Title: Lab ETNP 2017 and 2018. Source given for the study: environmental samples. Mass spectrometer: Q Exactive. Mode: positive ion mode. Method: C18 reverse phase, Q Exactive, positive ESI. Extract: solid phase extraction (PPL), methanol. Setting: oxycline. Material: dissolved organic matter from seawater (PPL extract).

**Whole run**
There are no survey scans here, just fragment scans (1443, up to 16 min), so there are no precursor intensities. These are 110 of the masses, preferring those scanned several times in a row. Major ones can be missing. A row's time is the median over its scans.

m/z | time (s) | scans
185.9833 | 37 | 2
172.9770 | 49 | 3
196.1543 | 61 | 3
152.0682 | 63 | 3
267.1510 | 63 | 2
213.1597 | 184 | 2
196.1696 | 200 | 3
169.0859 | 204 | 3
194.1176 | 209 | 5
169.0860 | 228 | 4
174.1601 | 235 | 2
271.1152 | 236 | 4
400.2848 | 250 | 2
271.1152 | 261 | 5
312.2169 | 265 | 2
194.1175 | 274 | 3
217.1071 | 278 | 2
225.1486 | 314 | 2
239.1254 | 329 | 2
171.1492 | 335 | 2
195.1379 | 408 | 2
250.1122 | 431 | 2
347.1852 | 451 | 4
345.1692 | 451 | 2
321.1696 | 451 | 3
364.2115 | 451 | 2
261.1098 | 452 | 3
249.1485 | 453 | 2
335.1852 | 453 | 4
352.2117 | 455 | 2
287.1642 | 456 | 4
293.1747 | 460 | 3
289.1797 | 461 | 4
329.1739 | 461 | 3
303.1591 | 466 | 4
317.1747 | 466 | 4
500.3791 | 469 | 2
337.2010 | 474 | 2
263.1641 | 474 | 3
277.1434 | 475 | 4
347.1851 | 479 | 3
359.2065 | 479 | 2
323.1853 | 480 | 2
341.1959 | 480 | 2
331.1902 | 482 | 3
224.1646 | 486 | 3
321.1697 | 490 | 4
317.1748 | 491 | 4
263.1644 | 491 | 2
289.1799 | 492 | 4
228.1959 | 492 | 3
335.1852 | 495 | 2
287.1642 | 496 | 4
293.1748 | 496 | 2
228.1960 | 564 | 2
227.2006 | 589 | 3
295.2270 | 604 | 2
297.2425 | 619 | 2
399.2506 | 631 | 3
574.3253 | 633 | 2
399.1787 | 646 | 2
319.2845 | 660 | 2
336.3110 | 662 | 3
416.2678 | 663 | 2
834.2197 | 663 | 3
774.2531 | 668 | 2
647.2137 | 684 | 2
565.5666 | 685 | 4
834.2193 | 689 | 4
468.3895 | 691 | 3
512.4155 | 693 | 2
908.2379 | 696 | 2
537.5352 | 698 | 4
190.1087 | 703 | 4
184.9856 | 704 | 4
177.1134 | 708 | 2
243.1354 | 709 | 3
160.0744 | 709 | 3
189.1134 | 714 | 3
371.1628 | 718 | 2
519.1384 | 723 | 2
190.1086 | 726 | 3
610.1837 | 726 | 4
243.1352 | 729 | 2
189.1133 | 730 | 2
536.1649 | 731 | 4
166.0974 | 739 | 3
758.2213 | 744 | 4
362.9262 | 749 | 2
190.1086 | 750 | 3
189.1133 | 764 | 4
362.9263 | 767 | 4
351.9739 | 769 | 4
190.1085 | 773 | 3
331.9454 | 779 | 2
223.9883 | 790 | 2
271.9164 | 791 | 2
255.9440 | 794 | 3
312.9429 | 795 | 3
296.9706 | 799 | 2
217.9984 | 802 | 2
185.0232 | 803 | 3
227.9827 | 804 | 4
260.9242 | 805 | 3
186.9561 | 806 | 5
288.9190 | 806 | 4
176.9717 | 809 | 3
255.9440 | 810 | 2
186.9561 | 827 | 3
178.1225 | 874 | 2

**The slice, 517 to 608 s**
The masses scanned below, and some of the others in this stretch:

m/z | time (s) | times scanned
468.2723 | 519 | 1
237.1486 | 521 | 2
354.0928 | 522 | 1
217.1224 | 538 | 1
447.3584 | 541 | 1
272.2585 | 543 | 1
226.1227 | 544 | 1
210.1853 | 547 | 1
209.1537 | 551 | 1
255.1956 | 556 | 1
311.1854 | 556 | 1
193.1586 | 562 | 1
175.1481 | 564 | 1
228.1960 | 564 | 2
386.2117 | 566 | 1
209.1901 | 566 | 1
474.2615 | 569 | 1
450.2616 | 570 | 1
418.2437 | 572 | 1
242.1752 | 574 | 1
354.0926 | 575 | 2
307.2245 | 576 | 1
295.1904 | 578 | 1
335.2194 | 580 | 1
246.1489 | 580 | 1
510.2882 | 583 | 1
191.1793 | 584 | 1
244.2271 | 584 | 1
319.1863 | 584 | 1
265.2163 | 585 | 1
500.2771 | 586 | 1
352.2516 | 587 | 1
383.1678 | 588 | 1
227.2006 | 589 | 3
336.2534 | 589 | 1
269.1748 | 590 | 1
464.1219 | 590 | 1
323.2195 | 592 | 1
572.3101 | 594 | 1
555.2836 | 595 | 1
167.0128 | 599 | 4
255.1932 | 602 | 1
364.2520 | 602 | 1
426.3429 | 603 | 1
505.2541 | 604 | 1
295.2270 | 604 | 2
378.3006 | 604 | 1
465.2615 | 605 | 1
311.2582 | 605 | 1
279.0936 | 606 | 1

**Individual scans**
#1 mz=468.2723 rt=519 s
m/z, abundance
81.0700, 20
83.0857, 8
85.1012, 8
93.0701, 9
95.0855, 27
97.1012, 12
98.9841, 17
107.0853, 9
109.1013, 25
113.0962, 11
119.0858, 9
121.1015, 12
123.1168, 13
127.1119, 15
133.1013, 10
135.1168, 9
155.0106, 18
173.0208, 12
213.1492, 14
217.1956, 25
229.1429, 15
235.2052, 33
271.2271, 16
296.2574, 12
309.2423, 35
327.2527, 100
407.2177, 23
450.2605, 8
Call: Ion C21H43NO8P+, likely [M+H]+ of C21H42NO8P; structure open. (p = 0.92). Class: Glycerophospholipids.
Peak formulas, by exact mass: 450.2605 C21H41NO7P+ loss of H2O; 327.2527 C19H35O4+ loss of C2H8NO4P; 309.2423 C19H33O3+; 296.2574 C18H34NO2+ loss of C3H9O6P; 271.2271 C16H31O3+ loss of C5H12NO5P; 235.2052 C16H27O+; 229.1429 C12H21O4+; 217.1956 C16H25+; 213.1492 C12H21O3+; 173.0208 C3H10O6P+; 155.0106 C3H8O5P+; 135.1168 C10H15+; 133.1013 C10H13+; 127.1119 C8H15O+; 123.1168 C9H15+; 121.1015 C9H13+; 119.0858 C9H11+; 113.0962 C7H13O+; 109.1013 C8H13+; 107.0853 C8H11+; 98.9841 H4O4P+; 97.1012 C7H13+; 95.0855 C7H11+; 93.0701 C7H9+; 85.1012 C6H13+; 83.0857 C6H11+; 81.0700 C6H9+

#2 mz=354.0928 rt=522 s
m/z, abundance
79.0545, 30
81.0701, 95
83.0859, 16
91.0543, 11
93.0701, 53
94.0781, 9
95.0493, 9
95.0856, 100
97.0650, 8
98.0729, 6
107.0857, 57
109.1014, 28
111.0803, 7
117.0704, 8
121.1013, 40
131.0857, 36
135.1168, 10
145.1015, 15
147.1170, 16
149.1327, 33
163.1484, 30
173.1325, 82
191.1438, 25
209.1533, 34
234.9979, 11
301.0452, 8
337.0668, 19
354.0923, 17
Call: Mass differences fit NH3 to 337.0668. By mass alone: 149.1327 C11H17+, 147.1170 C11H15+, 145.1015 C11H13+, 135.1168 C10H15+, 131.0857 C10H11+, 121.1013 C9H13+, 117.0704 C9H9+, 111.0803 C7H11O+, 109.1014 C8H13+, 107.0857 C8H11+, 97.0650 C6H9O+, 95.0856 C7H11+, 95.0493 C6H7O+, 93.0701 C7H9+, 91.0543 C7H7+, 83.0859 C6H11+, 81.0701 C6H9+, 79.0545 C6H7+. Formula candidates: C17H21ClNO3S+, score 0.41. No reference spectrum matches.

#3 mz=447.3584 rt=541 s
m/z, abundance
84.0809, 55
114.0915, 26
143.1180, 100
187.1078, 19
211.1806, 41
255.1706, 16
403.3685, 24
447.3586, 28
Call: Ion formula C27H47N2O3+; adduct and structure open. (p = 0.96).
Peak formulas, by exact mass: 447.3586 C27H47N2O3+ (precursor); 403.3685 C26H47N2O+ loss of CO2; 255.1706 C13H23N2O3+ loss of C14H24; 211.1806 C12H23N2O+; 187.1078 C8H15N2O3+; 143.1180 C7H15N2O+; 114.0915 C6H12NO+; 84.0809 C5H10N+

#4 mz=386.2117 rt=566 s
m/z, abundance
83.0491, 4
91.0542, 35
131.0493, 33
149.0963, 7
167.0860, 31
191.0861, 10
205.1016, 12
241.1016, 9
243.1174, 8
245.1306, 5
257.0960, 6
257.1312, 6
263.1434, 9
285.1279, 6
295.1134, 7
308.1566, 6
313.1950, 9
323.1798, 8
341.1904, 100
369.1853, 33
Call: Best ion formula, uncertain: C26H28NO2+. (p = 0.78).
Peak formulas, by exact mass: 369.1853 C26H25O2+ loss of NH3; 341.1904 C25H25O+ loss of CH3NO; 323.1798 C25H23+ loss of CH5NO2; 313.1950 C24H25+ loss of C2H3NO2; 285.1279 C21H17O+ loss of C5H11NO; 263.1434 C19H19O+ loss of C7H9NO; 257.0960 C19H13O+ loss of C7H15NO; 243.1174 C19H15+ loss of C7H13NO2; 241.1016 C19H13+ loss of C7H15NO2; 205.1016 C16H13+ loss of C10H15NO2; 191.0861 C15H11+ loss of C11H17NO2; 167.0860 C13H11+; 149.0963 C10H13O+; 131.0493 C9H7O+; 91.0542 C7H7+; 83.0491 C5H7O+

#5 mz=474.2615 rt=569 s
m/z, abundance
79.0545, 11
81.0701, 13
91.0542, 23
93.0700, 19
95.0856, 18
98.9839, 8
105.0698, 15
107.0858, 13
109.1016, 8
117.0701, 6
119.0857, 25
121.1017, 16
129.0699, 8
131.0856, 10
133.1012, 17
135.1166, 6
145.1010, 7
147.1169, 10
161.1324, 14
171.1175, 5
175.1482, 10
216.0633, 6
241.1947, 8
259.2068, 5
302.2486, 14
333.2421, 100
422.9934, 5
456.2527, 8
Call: Level 3: LPE 18:4 | C23H40NO7P | [M+H]+.
Peak formulas, by exact mass: 456.2527 C23H39NO6P+ loss of H2O; 333.2421 C21H33O3+ loss of C2H8NO4P; 302.2486 C20H32NO+ loss of C3H9O6P; 241.1947 C18H25+; 216.0633 C5H15NO6P+; 175.1482 C13H19+; 171.1175 C13H15+; 161.1324 C12H17+; 147.1169 C11H15+; 145.1010 C11H13+; 135.1166 C10H15+; 133.1012 C10H13+; 131.0856 C10H11+; 129.0699 C10H9+; 121.1017 C9H13+; 119.0857 C9H11+; 117.0701 C9H9+; 109.1016 C8H13+; 107.0858 C8H11+; 105.0698 C8H9+; 98.9839 H4O4P+; 95.0856 C7H11+; 93.0700 C7H9+; 91.0542 C7H7+; 81.0701 C6H9+; 79.0545 C6H7+

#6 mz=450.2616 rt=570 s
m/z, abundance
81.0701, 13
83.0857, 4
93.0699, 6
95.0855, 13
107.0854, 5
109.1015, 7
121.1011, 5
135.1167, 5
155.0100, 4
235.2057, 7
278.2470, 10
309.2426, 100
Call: lysophosphatidylethanolamine; LPE 16:2; C21H40NO7P; [M+H]+.
Peak formulas, by exact mass: 309.2426 C19H33O3+ loss of C2H8NO4P; 278.2470 C18H32NO+ loss of C3H9O6P; 235.2057 C16H27O+; 155.0100 C3H8O5P+; 135.1167 C10H15+; 121.1011 C9H13+; 109.1015 C8H13+; 107.0854 C8H11+; 95.0855 C7H11+; 93.0699 C7H9+; 83.0857 C6H11+; 81.0701 C6H9+

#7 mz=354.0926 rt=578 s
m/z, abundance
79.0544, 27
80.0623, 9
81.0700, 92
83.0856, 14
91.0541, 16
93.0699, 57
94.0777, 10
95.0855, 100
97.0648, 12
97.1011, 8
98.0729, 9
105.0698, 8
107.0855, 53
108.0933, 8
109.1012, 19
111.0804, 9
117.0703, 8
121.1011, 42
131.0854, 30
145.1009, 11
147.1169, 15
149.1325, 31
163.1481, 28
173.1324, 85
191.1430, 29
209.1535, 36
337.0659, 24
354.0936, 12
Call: Mass differences fit NH3 to 337.0659. By mass alone: 149.1325 C11H17+, 147.1169 C11H15+, 145.1009 C11H13+, 131.0854 C10H11+, 121.1011 C9H13+, 117.0703 C9H9+, 111.0804 C7H11O+, 109.1012 C8H13+, 107.0855 C8H11+, 105.0698 C8H9+, 97.1011 C7H13+, 97.0648 C6H9O+, 95.0855 C7H11+, 93.0699 C7H9+, 91.0541 C7H7+, 83.0856 C6H11+, 81.0700 C6H9+, 79.0544 C6H7+. Possible markers: 91.0541 (benzyl or tropylium). Formula candidates: C17H21ClNO3S+, score 0.42. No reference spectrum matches.

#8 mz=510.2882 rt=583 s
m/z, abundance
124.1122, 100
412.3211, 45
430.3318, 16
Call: Best ion formula, uncertain: C27H44NO6S+. (p = 0.54).
Peak formulas, by exact mass: 430.3318 C27H44NO3+ loss of SO3; 412.3211 C27H42NO2+ loss of H2O4S; 124.1122 C8H14N+

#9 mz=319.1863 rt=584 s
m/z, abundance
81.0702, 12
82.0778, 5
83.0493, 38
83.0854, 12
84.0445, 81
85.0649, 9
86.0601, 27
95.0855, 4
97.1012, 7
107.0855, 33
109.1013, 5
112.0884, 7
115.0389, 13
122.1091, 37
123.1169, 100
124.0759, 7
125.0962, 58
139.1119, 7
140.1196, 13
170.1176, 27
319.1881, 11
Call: Ion C14H27N2O6+, likely [M+NH4]+ of C14H23NO6; structure open. Another ion of the same compound would help confirm this. (p = 0.90).
Peak formulas, by exact mass: 319.1881 C14H27N2O6+ (precursor); 170.1176 C9H16NO2+ loss of C5H11NO4; 139.1119 C9H15O+ loss of C5H12N2O5; 125.0962 C8H13O+ loss of C6H14N2O5; 124.0759 C7H10NO+ loss of C7H17NO5; 123.1169 C9H15+ loss of C5H12N2O6; 115.0389 C5H7O3+; 109.1013 C8H13+; 107.0855 C8H11+; 97.1012 C7H13+; 95.0855 C7H11+; 86.0601 C4H8NO+; 85.0649 C5H9O+; 84.0445 C4H6NO+; 83.0854 C6H11+; 83.0493 C5H7O+; 81.0702 C6H9+

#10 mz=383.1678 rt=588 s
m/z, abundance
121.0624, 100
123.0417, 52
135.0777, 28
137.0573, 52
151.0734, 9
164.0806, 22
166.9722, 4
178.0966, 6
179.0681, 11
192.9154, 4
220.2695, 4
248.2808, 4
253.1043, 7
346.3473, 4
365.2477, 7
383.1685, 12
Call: Best ion formula, uncertain: C17H28NaO8+. This scan alone may not settle the call. (p = 0.71).
Peak formulas, by exact mass: 383.1685 C17H28NaO8+ (precursor); 253.1043 C11H18NaO5+ loss of C6H10O3; 179.0681 C8H12NaO3+; 151.0734 C7H12NaO2+; 137.0573 C6H10NaO2+; 135.0777 C7H12NaO+; 123.0417 C5H8NaO2+; 121.0624 C6H10NaO+

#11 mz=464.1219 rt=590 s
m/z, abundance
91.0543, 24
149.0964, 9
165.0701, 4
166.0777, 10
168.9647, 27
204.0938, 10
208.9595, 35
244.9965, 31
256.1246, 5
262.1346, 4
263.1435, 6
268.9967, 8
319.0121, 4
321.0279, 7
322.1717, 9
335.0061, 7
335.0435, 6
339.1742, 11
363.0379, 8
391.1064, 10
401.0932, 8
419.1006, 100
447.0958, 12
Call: Best ion formula, uncertain: C26H27BrNO2+. (p = 0.51).
Peak formulas, by exact mass: 447.0958 C26H24BrO2+ loss of NH3; 419.1006 C25H24BrO+ loss of CH3NO; 391.1064 C24H24Br+ loss of C2H3NO2; 363.0379 C21H16BrO+ loss of C5H11NO; 339.1742 C25H23O+ loss of CH4BrNO; 335.0435 C20H16Br+ loss of C6H11NO2; 335.0061 C19H12BrO+ loss of C7H15NO; 321.0279 C19H14Br+ loss of C7H13NO2; 319.0121 C19H12Br+ loss of C7H15NO2; 268.9967 C15H10Br+ loss of C11H17NO2; 263.1435 C19H19O+; 244.9965 C13H10Br+; 208.9595 C9H6BrO+; 204.0938 C16H12+•; 168.9647 C7H6Br+; 165.0701 C13H9+; 149.0964 C10H13O+; 91.0543 C7H7+

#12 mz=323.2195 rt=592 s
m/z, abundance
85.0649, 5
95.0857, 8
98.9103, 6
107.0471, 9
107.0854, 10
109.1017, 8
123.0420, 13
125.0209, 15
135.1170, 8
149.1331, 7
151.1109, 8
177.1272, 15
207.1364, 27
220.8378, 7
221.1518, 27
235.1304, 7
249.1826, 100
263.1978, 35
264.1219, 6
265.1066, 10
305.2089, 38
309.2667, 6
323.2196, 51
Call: Best ion formula, uncertain: C17H32NaO4+. (p = 0.58).
Peak formulas, by exact mass: 323.2196 C17H32NaO4+ (precursor); 305.2089 C17H30NaO3+ loss of H2O; 263.1978 C15H28NaO2+ loss of C2H4O2; 249.1826 C14H26NaO2+ loss of C3H6O2; 235.1304 C12H20NaO3+ loss of C5H12O; 221.1518 C12H22NaO2+ loss of C5H10O2; 207.1364 C11H20NaO2+ loss of C6H12O2; 177.1272 C12H17O+; 151.1109 C10H15O+; 149.1331 C11H17+; 135.1170 C10H15+; 125.0209 C4H6NaO3+ loss of C13H26O; 123.0420 C5H8NaO2+; 109.1017 C8H13+; 107.0854 C8H11+; 107.0471 C5H8NaO+; 95.0857 C7H11+; 85.0649 C5H9O+

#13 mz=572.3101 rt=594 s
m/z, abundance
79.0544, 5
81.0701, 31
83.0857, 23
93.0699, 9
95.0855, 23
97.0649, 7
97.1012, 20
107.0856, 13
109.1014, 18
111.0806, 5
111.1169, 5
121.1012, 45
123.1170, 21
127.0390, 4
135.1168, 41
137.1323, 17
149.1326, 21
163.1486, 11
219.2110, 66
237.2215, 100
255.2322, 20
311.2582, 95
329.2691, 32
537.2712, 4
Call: Probably SQMG 16:1, C25H46O11S, as [M+NH4]+. (p = 0.79).
Peak formulas, by exact mass: 537.2712 C25H45O10S+ loss of H2O + NH3; 329.2691 C19H37O4+; 311.2582 C19H35O3+; 255.2322 C16H31O2+; 237.2215 C16H29O+; 219.2110 C16H27+; 163.1486 C12H19+; 149.1326 C11H17+; 137.1323 C10H17+; 135.1168 C10H15+; 127.0390 C6H7O3+; 123.1170 C9H15+; 121.1012 C9H13+; 111.1169 C8H15+; 111.0806 C7H11O+; 109.1014 C8H13+; 107.0856 C8H11+; 97.1012 C7H13+; 97.0649 C6H9O+; 95.0855 C7H11+; 93.0699 C7H9+; 83.0857 C6H11+; 81.0701 C6H9+; 79.0544 C6H7+

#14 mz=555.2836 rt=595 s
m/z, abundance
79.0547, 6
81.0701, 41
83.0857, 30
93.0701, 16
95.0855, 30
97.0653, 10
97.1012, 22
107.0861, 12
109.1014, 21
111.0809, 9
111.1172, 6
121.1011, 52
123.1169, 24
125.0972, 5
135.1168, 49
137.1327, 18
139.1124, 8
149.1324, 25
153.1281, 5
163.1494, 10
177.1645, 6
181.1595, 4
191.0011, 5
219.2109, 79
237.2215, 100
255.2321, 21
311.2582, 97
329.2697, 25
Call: Elutes with scan 13, and the two masses fit one molecule, C25H46O11S, as [M+NH4]+ there and [M+H]+ here. So this ion is probably C25H47O11S+.
Peak formulas, by exact mass: 329.2697 C19H37O4+; 311.2582 C19H35O3+; 255.2321 C16H31O2+; 237.2215 C16H29O+; 219.2109 C16H27+; 191.0011 C6H7O5S+; 181.1595 C12H21O+; 177.1645 C13H21+; 153.1281 C10H17O+; 149.1324 C11H17+; 139.1124 C9H15O+; 137.1327 C10H17+; 135.1168 C10H15+; 123.1169 C9H15+; 121.1011 C9H13+; 111.1172 C8H15+; 111.0809 C7H11O+; 109.1014 C8H13+; 107.0861 C8H11+; 97.1012 C7H13+; 97.0653 C6H9O+; 95.0855 C7H11+; 93.0701 C7H9+; 83.0857 C6H11+; 81.0701 C6H9+; 79.0547 C6H7+

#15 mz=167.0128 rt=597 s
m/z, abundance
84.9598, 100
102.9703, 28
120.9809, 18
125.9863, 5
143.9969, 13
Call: Reads as inorganic or metal-containing ion. (p = 0.80)

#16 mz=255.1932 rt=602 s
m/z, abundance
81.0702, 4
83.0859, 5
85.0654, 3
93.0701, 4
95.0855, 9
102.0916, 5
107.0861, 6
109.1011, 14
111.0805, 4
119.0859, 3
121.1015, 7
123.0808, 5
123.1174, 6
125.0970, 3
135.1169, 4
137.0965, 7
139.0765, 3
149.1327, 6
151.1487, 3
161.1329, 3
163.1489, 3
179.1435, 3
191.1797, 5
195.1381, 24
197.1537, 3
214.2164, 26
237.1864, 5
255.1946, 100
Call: Ion formula C13H28NaO3+; adduct and structure open. Another ion of the same compound would help confirm this.

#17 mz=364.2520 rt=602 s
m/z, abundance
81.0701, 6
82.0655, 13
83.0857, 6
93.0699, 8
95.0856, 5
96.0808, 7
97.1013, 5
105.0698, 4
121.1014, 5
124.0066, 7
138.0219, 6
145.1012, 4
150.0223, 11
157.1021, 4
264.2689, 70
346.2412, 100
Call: Ion C18H38NO4S+, likely [M+H]+ of C18H37NO4S; structure open. (p = 0.89).
Structure candidates for C18H37NO4S [M+H]+, most likely first: CCCCCCCCCCCCCC=CC(O)C(N)CS(=O)(=O)O (in silico): 0.20; something else: 0.80
Peak formulas, by exact mass: 346.2412 C18H36NO3S+ loss of H2O; 264.2689 C18H34N+; 157.1021 C12H13+; 150.0223 C4H8NO3S+; 145.1012 C11H13+; 138.0219 C3H8NO3S+; 124.0066 C2H6NO3S+; 121.1014 C9H13+; 105.0698 C8H9+; 97.1013 C7H13+; 96.0808 C6H10N+; 95.0856 C7H11+; 93.0699 C7H9+; 83.0857 C6H11+; 82.0655 C5H8N+; 81.0701 C6H9+

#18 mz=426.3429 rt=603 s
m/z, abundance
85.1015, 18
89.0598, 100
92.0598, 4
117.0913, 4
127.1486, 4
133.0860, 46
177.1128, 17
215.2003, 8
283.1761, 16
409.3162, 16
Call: [M+NH4]+ of C21H44O7; best candidate, uncertain: CCCCCCCCCOCCOCCOCCOCCOCCOCCO. (p = 0.65). Class: Organooxygen compounds.
Structure candidates for C21H44O7 [M+NH4]+, most likely first: CCCCCCCCCOCCOCCOCCOCCOCCOCCO: 0.65; something else: 0.35
Peak formulas, by exact mass: 409.3162 C21H45O7+ loss of NH3; 283.1761 C12H27O7+ loss of C9H21N; 215.2003 C13H27O2+; 177.1128 C8H17O4+; 133.0860 C6H13O3+; 127.1486 C9H19+; 117.0913 C6H13O2+; 89.0598 C4H9O2+; 85.1015 C6H13+

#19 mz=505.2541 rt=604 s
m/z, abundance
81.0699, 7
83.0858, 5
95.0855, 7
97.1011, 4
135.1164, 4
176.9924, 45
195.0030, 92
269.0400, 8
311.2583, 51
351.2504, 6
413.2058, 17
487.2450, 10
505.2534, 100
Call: Lipid LPG 16:1 (C22H43O9P, [M+Na]+); chains and positions are not fixed. (p = 0.98).
Peak formulas, by exact mass: 505.2534 C22H43NaO9P+ (precursor); 487.2450 C22H41NaO8P+ loss of H2O; 413.2058 C19H35NaO6P+ loss of C3H8O3; 351.2504 C19H36NaO4+ loss of C3H7O5P; 311.2583 C19H35O3+ loss of C3H8NaO6P; 269.0400 C6H15NaO8P+; 195.0030 C3H9NaO6P+; 176.9924 C3H7NaO5P+; 135.1164 C10H15+; 97.1011 C7H13+; 95.0855 C7H11+; 83.0858 C6H11+; 81.0699 C6H9+

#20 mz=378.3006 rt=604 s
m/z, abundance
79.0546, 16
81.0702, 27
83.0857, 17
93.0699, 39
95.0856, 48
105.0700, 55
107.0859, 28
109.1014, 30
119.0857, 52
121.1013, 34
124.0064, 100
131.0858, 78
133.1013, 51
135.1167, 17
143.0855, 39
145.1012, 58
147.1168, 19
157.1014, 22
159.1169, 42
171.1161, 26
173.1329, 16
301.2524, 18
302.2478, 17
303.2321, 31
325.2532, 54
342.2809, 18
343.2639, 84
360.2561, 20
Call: Ion formula C23H40NO3+; adduct and structure open. (p = 1.00).
Peak formulas, by exact mass: 343.2639 C23H35O2+ loss of H2O + NH3; 325.2532 C23H33O+ loss of 2 H2O + NH3; 303.2321 C20H31O2+ loss of C3H9NO; 302.2478 C20H32NO+ loss of C3H8O2; 301.2524 C21H33O+ loss of C2H7NO2; 173.1329 C13H17+; 171.1161 C13H15+; 159.1169 C12H15+; 157.1014 C12H13+; 147.1168 C11H15+; 145.1012 C11H13+; 143.0855 C11H11+; 135.1167 C10H15+; 133.1013 C10H13+; 131.0858 C10H11+; 121.1013 C9H13+; 119.0857 C9H11+; 109.1014 C8H13+; 107.0859 C8H11+; 105.0700 C8H9+; 95.0856 C7H11+; 93.0699 C7H9+; 83.0857 C6H11+; 81.0702 C6H9+; 79.0546 C6H7+

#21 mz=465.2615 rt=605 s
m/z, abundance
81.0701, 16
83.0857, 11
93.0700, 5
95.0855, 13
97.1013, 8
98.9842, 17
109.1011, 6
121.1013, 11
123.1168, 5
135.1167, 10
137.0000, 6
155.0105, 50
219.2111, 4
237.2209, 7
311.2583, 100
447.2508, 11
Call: Best ion formula, uncertain: C22H42O8P+. (p = 0.81).
Peak formulas, by exact mass: 447.2508 C22H40O7P+ loss of H2O; 311.2583 C19H35O3+ loss of C3H7O5P; 237.2209 C16H29O+; 219.2111 C16H27+; 155.0105 C3H8O5P+; 137.0000 C3H6O4P+; 135.1167 C10H15+; 123.1168 C9H15+; 121.1013 C9H13+; 109.1011 C8H13+; 98.9842 H4O4P+; 97.1013 C7H13+; 95.0855 C7H11+; 93.0700 C7H9+; 83.0857 C6H11+; 81.0701 C6H9+

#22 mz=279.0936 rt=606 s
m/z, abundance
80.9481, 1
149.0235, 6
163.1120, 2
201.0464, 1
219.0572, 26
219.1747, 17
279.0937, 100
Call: Ion formula C18H16OP+; adduct and structure open.

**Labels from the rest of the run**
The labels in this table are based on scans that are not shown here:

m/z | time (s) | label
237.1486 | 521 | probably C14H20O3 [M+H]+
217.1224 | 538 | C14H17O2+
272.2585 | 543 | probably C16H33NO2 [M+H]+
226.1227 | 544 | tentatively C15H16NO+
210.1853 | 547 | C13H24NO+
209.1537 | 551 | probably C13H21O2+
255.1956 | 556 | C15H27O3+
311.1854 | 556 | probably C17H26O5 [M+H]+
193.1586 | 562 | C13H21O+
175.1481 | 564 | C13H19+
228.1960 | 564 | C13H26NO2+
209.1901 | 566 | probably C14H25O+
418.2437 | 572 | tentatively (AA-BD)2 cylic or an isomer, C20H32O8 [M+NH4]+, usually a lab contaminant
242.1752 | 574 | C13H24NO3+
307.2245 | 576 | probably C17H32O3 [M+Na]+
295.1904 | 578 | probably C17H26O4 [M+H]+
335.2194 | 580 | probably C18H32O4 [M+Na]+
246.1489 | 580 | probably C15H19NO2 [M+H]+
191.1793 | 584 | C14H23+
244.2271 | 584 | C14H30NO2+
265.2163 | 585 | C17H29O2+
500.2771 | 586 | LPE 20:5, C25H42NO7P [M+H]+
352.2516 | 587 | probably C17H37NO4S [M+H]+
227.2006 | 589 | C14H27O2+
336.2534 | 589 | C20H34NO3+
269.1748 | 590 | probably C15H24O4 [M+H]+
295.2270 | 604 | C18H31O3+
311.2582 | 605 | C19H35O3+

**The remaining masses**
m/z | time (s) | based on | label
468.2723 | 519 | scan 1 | probably C21H42NO8P [M+H]+
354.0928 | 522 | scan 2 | not assigned
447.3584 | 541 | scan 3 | C27H47N2O3+
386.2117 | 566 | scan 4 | tentatively C26H28NO2+
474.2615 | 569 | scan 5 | LPE 18:4, C23H40NO7P [M+H]+
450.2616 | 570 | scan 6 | LPE 16:2, C21H40NO7P [M+H]+
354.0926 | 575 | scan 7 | not assigned
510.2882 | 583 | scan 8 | tentatively C27H44NO6S+
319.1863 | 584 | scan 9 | probably C14H23NO6 [M+NH4]+
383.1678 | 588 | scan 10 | tentatively C17H28NaO8+
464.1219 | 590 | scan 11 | tentatively C26H27BrNO2+
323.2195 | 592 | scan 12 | tentatively C17H32NaO4+
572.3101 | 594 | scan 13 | likely SQMG 16:1, C25H46O11S [M+NH4]+
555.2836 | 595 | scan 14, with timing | probably [M+H]+ of the molecule that gives 572.3101 (likely SQMG 16:1)
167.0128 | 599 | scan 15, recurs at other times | probably an inorganic or metal-containing ion (perhaps background, or a peak's tail)
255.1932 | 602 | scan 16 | probably C13H28NaO3+
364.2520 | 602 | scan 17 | probably C18H37NO4S [M+H]+
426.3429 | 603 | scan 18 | tentatively CCCCCCCCCOCCOCCOCCOCCOCCOCCO, C21H44O7 [M+NH4]+, usually a lab contaminant
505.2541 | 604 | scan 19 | LPG 16:1, C22H43O9P [M+Na]+
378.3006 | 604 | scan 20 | C23H40NO3+
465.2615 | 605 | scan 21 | tentatively C22H42O8P+
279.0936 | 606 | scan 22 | probably C18H16OP+

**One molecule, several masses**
- At 594 s, 2 masses probably come from one molecule, likely SQMG 16:1 (C25H46O11S): 572.3101 [M+NH4]+ and 555.2836 [M+H]+.